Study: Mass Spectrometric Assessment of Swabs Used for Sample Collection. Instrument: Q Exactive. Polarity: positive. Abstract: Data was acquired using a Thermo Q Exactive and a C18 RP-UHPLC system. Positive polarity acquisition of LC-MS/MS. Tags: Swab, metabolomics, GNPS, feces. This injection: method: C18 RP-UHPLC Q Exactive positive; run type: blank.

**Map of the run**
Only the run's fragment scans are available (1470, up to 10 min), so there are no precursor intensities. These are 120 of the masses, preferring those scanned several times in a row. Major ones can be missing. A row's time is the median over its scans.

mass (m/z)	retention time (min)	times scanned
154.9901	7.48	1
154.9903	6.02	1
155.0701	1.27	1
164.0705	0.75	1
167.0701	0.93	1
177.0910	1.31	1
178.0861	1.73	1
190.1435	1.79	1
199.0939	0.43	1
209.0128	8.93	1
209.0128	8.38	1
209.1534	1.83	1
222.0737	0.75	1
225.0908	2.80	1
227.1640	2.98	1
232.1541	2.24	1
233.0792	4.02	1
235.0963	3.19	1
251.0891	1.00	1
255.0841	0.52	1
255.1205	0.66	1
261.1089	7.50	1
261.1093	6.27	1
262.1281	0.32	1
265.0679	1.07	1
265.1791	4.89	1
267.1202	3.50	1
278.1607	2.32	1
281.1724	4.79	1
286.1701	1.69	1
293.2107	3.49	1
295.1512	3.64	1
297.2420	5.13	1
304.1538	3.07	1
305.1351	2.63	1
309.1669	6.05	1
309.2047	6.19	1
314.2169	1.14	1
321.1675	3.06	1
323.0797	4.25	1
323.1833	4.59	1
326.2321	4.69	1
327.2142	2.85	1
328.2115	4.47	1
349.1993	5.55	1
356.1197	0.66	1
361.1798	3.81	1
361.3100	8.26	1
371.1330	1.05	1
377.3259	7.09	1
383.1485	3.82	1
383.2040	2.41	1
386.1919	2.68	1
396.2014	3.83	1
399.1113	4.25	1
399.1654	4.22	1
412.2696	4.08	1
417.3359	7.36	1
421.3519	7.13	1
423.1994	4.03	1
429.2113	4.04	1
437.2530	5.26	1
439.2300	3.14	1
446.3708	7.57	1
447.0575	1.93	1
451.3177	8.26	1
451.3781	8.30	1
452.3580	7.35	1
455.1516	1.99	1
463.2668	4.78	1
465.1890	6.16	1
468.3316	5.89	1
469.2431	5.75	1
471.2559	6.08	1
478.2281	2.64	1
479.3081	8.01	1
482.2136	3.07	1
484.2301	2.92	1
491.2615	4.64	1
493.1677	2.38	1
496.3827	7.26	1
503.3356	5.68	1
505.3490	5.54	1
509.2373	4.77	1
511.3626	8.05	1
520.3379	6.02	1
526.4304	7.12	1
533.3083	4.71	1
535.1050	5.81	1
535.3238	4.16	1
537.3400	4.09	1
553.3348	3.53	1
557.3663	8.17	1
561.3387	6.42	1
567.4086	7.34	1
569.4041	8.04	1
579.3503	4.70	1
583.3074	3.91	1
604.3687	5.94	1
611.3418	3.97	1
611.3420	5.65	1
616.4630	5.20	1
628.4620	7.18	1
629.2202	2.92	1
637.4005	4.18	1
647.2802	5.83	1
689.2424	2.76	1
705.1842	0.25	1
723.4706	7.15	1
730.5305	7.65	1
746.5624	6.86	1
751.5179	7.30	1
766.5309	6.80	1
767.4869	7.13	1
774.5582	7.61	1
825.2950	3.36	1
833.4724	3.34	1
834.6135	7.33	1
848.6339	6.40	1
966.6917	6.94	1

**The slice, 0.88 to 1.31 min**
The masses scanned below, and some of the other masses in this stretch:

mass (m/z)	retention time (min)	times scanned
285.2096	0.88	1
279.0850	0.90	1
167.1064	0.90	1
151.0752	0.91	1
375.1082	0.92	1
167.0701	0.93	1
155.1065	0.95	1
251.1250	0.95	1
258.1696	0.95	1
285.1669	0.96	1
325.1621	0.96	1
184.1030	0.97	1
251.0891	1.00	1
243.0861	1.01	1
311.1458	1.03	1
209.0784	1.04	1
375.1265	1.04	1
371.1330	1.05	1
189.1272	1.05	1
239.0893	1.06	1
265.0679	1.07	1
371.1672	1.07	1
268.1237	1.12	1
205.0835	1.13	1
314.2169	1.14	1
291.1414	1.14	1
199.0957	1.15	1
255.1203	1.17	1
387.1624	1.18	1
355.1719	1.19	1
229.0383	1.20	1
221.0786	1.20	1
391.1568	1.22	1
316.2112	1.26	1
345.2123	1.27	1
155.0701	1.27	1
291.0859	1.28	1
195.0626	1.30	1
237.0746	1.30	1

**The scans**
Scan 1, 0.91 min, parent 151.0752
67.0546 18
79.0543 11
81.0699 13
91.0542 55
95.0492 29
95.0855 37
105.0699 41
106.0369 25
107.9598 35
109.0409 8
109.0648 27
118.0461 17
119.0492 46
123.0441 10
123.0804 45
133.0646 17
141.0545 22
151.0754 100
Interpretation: The ion is C9H11O2+.
Peak assignments:
  151.0754: C9H11O2+ (precursor)
  133.0646: C9H9O+ loss of H2O
  123.0804: C8H11O+ loss of CO
  123.0441: C7H7O2+ loss of C2H4
  119.0492: C8H7O+ loss of CH4O
  109.0648: C7H9O+ loss of C2H2O
  105.0699: C8H9+ loss of CH2O2
  95.0855: C7H11+ loss of C2O2
  95.0492: C6H7O+ loss of C3H4O
  91.0542: C7H7+ loss of C2H4O2
  81.0699: C6H9+ loss of C3H2O2
  79.0543: C6H7+ loss of C3H4O2
  67.0546: C5H7+ loss of C4H4O2

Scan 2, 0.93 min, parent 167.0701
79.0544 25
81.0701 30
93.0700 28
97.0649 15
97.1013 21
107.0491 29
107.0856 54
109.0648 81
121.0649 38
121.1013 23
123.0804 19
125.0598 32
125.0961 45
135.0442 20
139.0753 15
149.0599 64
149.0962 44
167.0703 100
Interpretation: The ion is C9H11O3+.
Peak assignments:
  167.0703: C9H11O3+ (precursor)
  149.0599: C9H9O2+ loss of H2O
  139.0753: C8H11O2+ loss of CO
  135.0442: C8H7O2+ loss of CH4O
  125.0598: C7H9O2+ loss of C2H2O
  123.0804: C8H11O+ loss of CO2
  121.0649: C8H9O+ loss of CH2O2
  109.0648: C7H9O+ loss of C2H2O2
  107.0491: C7H7O+ loss of C2H4O2
  97.0649: C6H9O+ loss of C3H2O2
  93.0700: C7H9+ loss of C2H2O3
  81.0701: C6H9+ loss of C3H2O3
  79.0544: C6H7+ loss of C3H4O3

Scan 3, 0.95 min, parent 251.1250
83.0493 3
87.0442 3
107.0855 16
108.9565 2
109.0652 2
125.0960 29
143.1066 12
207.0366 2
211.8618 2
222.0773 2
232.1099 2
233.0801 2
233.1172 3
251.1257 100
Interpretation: Best ion formula, uncertain: C12H20NaO4+. This scan alone may not settle the call.
Peak assignments:
  251.1257: C12H20NaO4+ (precursor)
  143.1066: C8H15O2+ loss of C4H5NaO2
  125.0960: C8H13O+ loss of C4H7NaO3
  109.0652: C7H9O+ loss of C5H11NaO3
  107.0855: C8H11+ loss of C4H9NaO4
  87.0442: C4H7O2+ loss of C8H13NaO2
  83.0493: C5H7O+ loss of C7H13NaO3

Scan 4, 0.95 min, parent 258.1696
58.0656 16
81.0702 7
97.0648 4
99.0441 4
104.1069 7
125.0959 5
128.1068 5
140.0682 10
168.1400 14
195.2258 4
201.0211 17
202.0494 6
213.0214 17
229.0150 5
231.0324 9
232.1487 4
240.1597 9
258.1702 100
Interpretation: The ion is C13H24NO4+. This scan alone may not settle the call.

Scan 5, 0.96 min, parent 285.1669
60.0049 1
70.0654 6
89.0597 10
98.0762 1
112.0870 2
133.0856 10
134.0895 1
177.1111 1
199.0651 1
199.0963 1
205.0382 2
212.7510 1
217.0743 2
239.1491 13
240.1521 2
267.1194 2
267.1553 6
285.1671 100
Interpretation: By mass alone: 133.0856 C6H13O3+, 112.0870 C5H10N3+, 89.0597 C4H9O2+, 70.0654 C4H8N+. Often a marker: 133.0856 (polyethylene glycol unit), 89.0597 (polyethylene glycol unit), 70.0654 (proline immonium); isomers are possible. Formula: undetermined. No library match.

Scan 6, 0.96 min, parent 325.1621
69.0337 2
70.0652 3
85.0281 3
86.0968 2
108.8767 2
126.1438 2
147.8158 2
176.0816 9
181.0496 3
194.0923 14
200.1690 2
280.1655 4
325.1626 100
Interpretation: By mass alone: 86.0968 C5H12N+, 85.0281 C4H5O2+, 70.0652 C4H8N+, 69.0337 C4H5O+. Often a marker: 70.0652 (proline immonium); isomers are possible. Formula: undetermined. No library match.

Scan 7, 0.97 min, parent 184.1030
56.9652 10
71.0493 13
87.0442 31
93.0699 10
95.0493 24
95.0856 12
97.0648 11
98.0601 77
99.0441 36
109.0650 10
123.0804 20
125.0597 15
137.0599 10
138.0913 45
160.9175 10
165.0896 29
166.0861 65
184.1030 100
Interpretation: Formula: undetermined. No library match.

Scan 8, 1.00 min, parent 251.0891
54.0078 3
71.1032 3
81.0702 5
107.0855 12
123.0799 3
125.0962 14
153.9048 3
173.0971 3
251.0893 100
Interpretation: By mass alone: 125.0962 C8H13O+, 107.0855 C8H11+, 81.0702 C6H9+. Formula: undetermined. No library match.

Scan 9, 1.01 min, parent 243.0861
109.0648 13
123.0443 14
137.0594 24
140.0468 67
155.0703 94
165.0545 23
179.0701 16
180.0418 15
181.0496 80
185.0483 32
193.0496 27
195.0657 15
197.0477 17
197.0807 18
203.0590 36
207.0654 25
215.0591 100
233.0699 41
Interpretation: Ion C11H15O6+, likely [M+H]+ of C11H14O6; structure open. Class: Organooxygen compounds.
Peak assignments:
  207.0654: C11H11O4+ loss of 2 H2O
  197.0807: C10H13O4+ loss of CH2O2
  195.0657: C10H11O4+ loss of CH4O2
  193.0496: C10H9O4+
  181.0496: C9H9O4+ loss of C2H6O2
  180.0418: C9H8O4+•
  179.0701: C10H11O3+ loss of CH2O2 + H2O
  165.0545: C9H9O3+ loss of C2H6O3
  155.0703: C8H11O3+ loss of C3H4O3
  140.0468: C7H8O3+•
  137.0594: C8H9O2+ loss of C3H6O4
  123.0443: C7H7O2+ loss of C4H8O4
  109.0648: C7H9O+ loss of C4H6O5
Candidates for C11H14O6 [M+H]+, with the chance of each:
  0.43 2,3-dihydroxy-1-(4-hydroxy-3,5-dimethoxyphenyl)propan-1-one, COc1cc(C(=O)C(O)CO)cc(OC)c1O
  0.04 COc1cc(C(=O)C(O)CO)cc(CO)c1O
  0.53 something else

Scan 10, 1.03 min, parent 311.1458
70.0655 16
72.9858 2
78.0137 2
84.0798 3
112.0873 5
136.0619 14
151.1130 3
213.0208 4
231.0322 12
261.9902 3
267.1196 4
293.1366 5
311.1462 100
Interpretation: Losses from the precursor: H2O to 293.1366. By mass alone: 136.0619 C5H6N5+, 112.0873 C5H10N3+, 70.0655 C4H8N+. Often a marker: 136.0619 (protonated adenine), 70.0655 (proline immonium); isomers are possible. Formula: undetermined. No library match.

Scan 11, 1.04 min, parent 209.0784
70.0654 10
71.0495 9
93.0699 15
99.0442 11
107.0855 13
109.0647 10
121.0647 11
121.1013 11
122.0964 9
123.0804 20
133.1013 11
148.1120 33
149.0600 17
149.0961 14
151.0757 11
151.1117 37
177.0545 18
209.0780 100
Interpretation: By mass alone: 123.0804 C8H11O+, 109.0647 C7H9O+, 107.0855 C8H11+, 99.0442 C5H7O2+, 93.0699 C7H9+, 71.0495 C4H7O+, 70.0654 C4H8N+. Often a marker: 70.0654 (proline immonium); isomers are possible. Formula: undetermined. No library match.

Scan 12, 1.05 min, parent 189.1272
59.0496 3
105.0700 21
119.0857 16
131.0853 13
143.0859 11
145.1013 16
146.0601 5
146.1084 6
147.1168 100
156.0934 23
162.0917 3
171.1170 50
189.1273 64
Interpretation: The ion is C13H17O+.
Peak assignments:
  189.1273: C13H17O+ (precursor)
  171.1170: C13H15+ loss of H2O
  156.0934: C12H12+•
  147.1168: C11H15+ loss of C2H2O
  145.1013: C11H13+ loss of C2H4O
  143.0859: C11H11+ loss of C2H6O
  131.0853: C10H11+ loss of C3H6O
  119.0857: C9H11+ loss of C4H6O
  105.0700: C8H9+ loss of C5H8O

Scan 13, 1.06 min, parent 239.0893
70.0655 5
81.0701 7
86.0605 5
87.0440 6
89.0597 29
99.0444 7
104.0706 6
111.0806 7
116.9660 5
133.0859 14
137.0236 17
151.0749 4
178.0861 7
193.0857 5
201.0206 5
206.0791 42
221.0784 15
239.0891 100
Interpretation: Losses from the precursor: H2O to 221.0784. By mass alone: 133.0859 C6H13O3+, 111.0806 C7H11O+, 104.0706 C4H10NO2+, 99.0444 C5H7O2+, 89.0597 C4H9O2+, 87.0440 C4H7O2+, 86.0605 C4H8NO+, 81.0701 C6H9+, 70.0655 C4H8N+. Often a marker: 133.0859 (polyethylene glycol unit), 89.0597 (polyethylene glycol unit); isomers are possible. Formula: undetermined. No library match.

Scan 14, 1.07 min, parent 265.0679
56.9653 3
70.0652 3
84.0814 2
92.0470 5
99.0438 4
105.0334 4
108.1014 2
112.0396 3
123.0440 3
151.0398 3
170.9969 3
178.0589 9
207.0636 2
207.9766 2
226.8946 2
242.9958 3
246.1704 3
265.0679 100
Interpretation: Appears at about the same time as scan 9, and the two masses fit one molecule, C11H14O6, as [M+H]+ there and [M+Na]+ here. Without that clue: By mass alone: 123.0440 C7H7O2+, 99.0438 C5H7O2+, 70.0652 C4H8N+. Often a marker: 70.0652 (proline immonium); isomers are possible. Formula: undetermined. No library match.

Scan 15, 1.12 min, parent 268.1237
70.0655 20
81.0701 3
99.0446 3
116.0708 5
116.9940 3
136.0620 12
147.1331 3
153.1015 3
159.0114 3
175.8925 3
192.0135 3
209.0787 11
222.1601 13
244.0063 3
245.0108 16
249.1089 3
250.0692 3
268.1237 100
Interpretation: By mass alone: 136.0620 C5H6N5+, 70.0655 C4H8N+. Often a marker: 136.0620 (protonated adenine), 70.0655 (proline immonium); isomers are possible. Formula: undetermined. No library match.

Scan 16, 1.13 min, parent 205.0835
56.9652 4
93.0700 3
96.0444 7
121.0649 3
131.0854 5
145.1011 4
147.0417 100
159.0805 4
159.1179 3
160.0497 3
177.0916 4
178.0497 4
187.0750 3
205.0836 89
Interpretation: Best ion formula, uncertain: C10H14NaO3+.
Peak assignments:
  205.0836: C10H14NaO3+ (precursor)
  147.0417: C7H8NaO2+ loss of C3H6O
  131.0854: C10H11+
Candidates for C10H14O3 [M+Na]+, with the chance of each:
  0.09 2,2,6-trimethyl-7,7a-dihydro-3aH-1,3-benzodioxol-4-one, CC1=CC(=O)C2OC(C)(C)OC2C1
  0.07 2,2-dimethyl-4,4a,8,8a-tetrahydro-1,3-benzodioxin-5-one, CC1(C)OCC2C(=O)C=CCC2O1
  0.06 5-[(4S)-2,2-dimethyl-1,3-dioxolan-4-yl]penta-2,4-dienal, CC1(C)OCC(C=CC=CC=O)O1
  0.04 2,2,3a-trimethyl-4,7a-dihydro-1,3-benzodioxol-5-one, CC1(C)OC2C=CC(=O)CC2(C)O1
  0.03 2,2,7a-trimethyl-3a,4-dihydro-1,3-benzodioxol-5-one, CC1(C)OC2CC(=O)C=CC2(C)O1
  0.71 something else

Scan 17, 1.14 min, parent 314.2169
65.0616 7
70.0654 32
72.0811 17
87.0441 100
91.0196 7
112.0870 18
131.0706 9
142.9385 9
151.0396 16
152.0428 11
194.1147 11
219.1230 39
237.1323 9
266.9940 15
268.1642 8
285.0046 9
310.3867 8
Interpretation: By mass alone: 112.0870 C5H10N3+, 87.0441 C4H7O2+, 72.0811 C4H10N+, 70.0654 C4H8N+. Often a marker: 70.0654 (proline immonium); isomers are possible. Formula: undetermined. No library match.

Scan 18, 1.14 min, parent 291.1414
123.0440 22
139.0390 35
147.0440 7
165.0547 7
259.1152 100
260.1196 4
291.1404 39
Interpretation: Losses from the precursor: CH4O to 259.1152. By mass alone: 123.0440 C7H7O2+. Candidate ion formulas, none certain: C11H24NaO7+, score 0.25. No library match.

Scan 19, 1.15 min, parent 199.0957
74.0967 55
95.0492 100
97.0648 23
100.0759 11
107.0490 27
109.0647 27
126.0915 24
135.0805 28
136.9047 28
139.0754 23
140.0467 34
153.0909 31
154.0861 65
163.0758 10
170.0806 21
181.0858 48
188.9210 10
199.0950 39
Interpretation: Ion C10H15O4+, likely [M+H]+ of C10H14O4; structure open. This scan alone may not settle the call.
Peak assignments:
  199.0950: C10H15O4+ (precursor)
  181.0858: C10H13O3+ loss of H2O
  163.0758: C10H11O2+ loss of 2 H2O
  153.0909: C9H13O2+ loss of CH2O2
  140.0467: C7H8O3+•
  139.0754: C8H11O2+ loss of C2H4O2
  135.0805: C9H11O+ loss of CH2O2 + H2O
  109.0647: C7H9O+ loss of C3H6O3
  107.0490: C7H7O+ loss of C3H8O3
  97.0648: C6H9O+ loss of C4H6O3
  95.0492: C6H7O+ loss of C4H8O3

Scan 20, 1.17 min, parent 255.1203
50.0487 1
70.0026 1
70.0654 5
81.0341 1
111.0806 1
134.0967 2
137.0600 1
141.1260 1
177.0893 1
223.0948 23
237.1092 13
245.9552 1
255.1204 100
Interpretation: Losses from the precursor: H2O to 237.1092, CH4O to 223.0948. By mass alone: 134.0967 C9H12N+, 111.0806 C7H11O+, 70.0654 C4H8N+. Often a marker: 70.0654 (proline immonium); isomers are possible. Formula: undetermined. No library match.

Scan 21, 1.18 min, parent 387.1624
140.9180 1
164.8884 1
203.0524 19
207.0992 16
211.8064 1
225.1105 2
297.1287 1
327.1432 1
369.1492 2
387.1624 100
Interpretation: Ion C16H28NaO9+, likely [M+Na]+ of C16H28O9; structure open.
Peak assignments:
  387.1624: C16H28NaO9+ (precursor)
  327.1432: C16H23O7+
  225.1105: C10H18NaO4+ loss of C6H10O5
  207.0992: C10H16NaO3+ loss of C6H12O6
  203.0524: C6H12NaO6+ loss of C10H16O3

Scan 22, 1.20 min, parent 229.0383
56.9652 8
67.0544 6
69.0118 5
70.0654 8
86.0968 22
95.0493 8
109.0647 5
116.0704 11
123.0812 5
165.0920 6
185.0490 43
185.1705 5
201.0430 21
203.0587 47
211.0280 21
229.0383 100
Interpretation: Likely metal adduct ion. This scan alone may not settle the call.

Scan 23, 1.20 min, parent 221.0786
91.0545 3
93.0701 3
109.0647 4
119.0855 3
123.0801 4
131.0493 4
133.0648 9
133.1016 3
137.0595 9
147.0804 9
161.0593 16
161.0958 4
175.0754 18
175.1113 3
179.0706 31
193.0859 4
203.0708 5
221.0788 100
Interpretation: Best ion formula, uncertain: C10H14NaO4+. This ion alone may not settle the call.
Peak assignments:
  221.0788: C10H14NaO4+ (precursor)
  179.0706: C10H11O3+
  161.0593: C10H9O2+
  147.0804: C10H11O+
  137.0595: C8H9O2+ loss of C2H5NaO2
  133.0648: C9H9O+
  131.0493: C9H7O+
  123.0801: C8H11O+ loss of C2H3NaO3
  119.0855: C9H11+ loss of CH3NaO4
  109.0647: C7H9O+ loss of C3H5NaO3
  93.0701: C7H9+ loss of C3H5NaO4
  91.0545: C7H7+ loss of C3H7NaO4

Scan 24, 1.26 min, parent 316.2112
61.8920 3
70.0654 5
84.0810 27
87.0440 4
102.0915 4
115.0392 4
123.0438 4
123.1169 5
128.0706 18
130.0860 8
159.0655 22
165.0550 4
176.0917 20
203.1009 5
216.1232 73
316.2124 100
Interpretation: [M+H]+ of C16H29NO5; best candidate, uncertain: COC(=O)CCC(=O)OCCN1C(C)(C)CC(O)CC1(C)C.
Peak assignments:
  316.2124: C16H30NO5+ (precursor)
  216.1232: C10H18NO4+ loss of C6H12O
  176.0917: C7H14NO4+ loss of C9H16O
  165.0550: C9H9O3+
  159.0655: C7H11O4+ loss of C9H19NO
  130.0860: C6H12NO2+ loss of C10H18O3
  128.0706: C6H10NO2+ loss of C10H20O3
  123.1169: C9H15+ loss of C7H15NO5
  123.0438: C7H7O2+
  115.0392: C5H7O3+
  102.0915: C5H12NO+
  87.0440: C4H7O2+
  84.0810: C5H10N+
  70.0654: C4H8N+
Candidates for C16H29NO5 [M+H]+, with the chance of each:
  0.62 COC(=O)CCC(=O)OCCN1C(C)(C)CC(O)CC1(C)C
  0.06 C=C(CC(=O)OC)OOCCN1C(C)(C)CC(O)CC1(C)C
  0.03 COC(=O)CCC(=O)OCCN1C(C)(C)CCC(O)C1(C)C
  0.29 something else

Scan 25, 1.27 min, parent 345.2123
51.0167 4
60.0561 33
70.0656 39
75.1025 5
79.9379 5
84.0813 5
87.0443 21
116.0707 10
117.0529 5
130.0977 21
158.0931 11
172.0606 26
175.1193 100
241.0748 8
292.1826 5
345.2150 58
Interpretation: Best ion formula, uncertain: C15H29N4O5+.
Peak assignments:
  345.2150: C15H29N4O5+ (precursor)
  175.1193: C6H15N4O2+ loss of C9H14O3
  172.0606: C7H10NO4+ loss of C8H19N3O
  158.0931: C6H12N3O2+ loss of C9H17NO3
  130.0977: C5H12N3O+
  116.0707: C5H10NO2+
  87.0443: C4H7O2+
  84.0813: C5H10N+
  70.0656: C4H8N+
Candidates for C15H28N4O5 [M+H]+, with the chance of each:
  0.14 N=C(N)NCCCC(NC(=O)CCCCCCCC(=O)O)C(=O)O (in silico)
  0.86 something else

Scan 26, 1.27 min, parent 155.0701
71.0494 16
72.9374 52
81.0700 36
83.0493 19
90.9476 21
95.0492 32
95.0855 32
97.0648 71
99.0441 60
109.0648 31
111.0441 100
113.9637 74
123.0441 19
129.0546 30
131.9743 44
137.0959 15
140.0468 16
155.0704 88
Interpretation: The ion is C8H11O3+.
Peak assignments:
  155.0704: C8H11O3+ (precursor)
  140.0468: C7H8O3+•
  129.0546: C6H9O3+ loss of C2H2
  123.0441: C7H7O2+ loss of CH4O
  111.0441: C6H7O2+ loss of C2H4O
  109.0648: C7H9O+ loss of CH2O2
  99.0441: C5H7O2+ loss of C3H4O
  97.0648: C6H9O+ loss of C2H2O2
  95.0492: C6H7O+ loss of C2H4O2
  83.0493: C5H7O+ loss of C3H4O2
  81.0700: C6H9+ loss of C2H2O3
  71.0494: C4H7O+ loss of C4H4O2

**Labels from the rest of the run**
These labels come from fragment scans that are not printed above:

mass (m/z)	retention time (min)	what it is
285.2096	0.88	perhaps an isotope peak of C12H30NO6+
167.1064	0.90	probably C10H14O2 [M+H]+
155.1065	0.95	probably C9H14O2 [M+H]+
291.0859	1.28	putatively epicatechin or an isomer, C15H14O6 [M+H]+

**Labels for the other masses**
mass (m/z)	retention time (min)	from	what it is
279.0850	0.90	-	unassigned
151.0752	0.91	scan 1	C9H11O2+
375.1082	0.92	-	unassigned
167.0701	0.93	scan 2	C9H11O3+
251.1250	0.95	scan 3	tentatively C12H20NaO4+
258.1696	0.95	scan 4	probably C13H24NO4+
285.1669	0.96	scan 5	unassigned
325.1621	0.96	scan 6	unassigned
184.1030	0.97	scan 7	unassigned
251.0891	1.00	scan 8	unassigned
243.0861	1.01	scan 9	probably C11H14O6 [M+H]+
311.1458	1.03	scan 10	unassigned
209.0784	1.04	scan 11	unassigned
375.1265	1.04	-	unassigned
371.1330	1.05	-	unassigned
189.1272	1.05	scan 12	C13H17O+
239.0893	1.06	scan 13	unassigned
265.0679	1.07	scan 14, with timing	probably [M+Na]+ of the molecule that gives 243.0861 (C11H14O6)
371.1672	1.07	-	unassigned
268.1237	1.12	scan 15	unassigned
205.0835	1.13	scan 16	tentatively C10H14NaO3+
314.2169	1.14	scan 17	unassigned
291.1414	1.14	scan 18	unassigned
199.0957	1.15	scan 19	probably C10H14O4 [M+H]+
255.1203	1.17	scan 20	unassigned
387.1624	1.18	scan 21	probably C16H28O9 [M+Na]+
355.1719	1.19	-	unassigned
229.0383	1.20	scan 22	probably a metal adduct ion
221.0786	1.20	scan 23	tentatively C10H14NaO4+
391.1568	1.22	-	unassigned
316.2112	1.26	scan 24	tentatively COC(=O)CCC(=O)OCCN1C(C)(C)CC(O)CC1(C)C, C16H29NO5 [M+H]+, usually a lab contaminant
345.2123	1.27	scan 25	tentatively C15H29N4O5+
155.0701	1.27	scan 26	C8H11O3+
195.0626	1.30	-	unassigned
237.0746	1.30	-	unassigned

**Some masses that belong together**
- At 1.01 min, 2 masses probably come from one molecule, C11H14O6: 243.0861 [M+H]+ and 265.0679 [M+Na]+.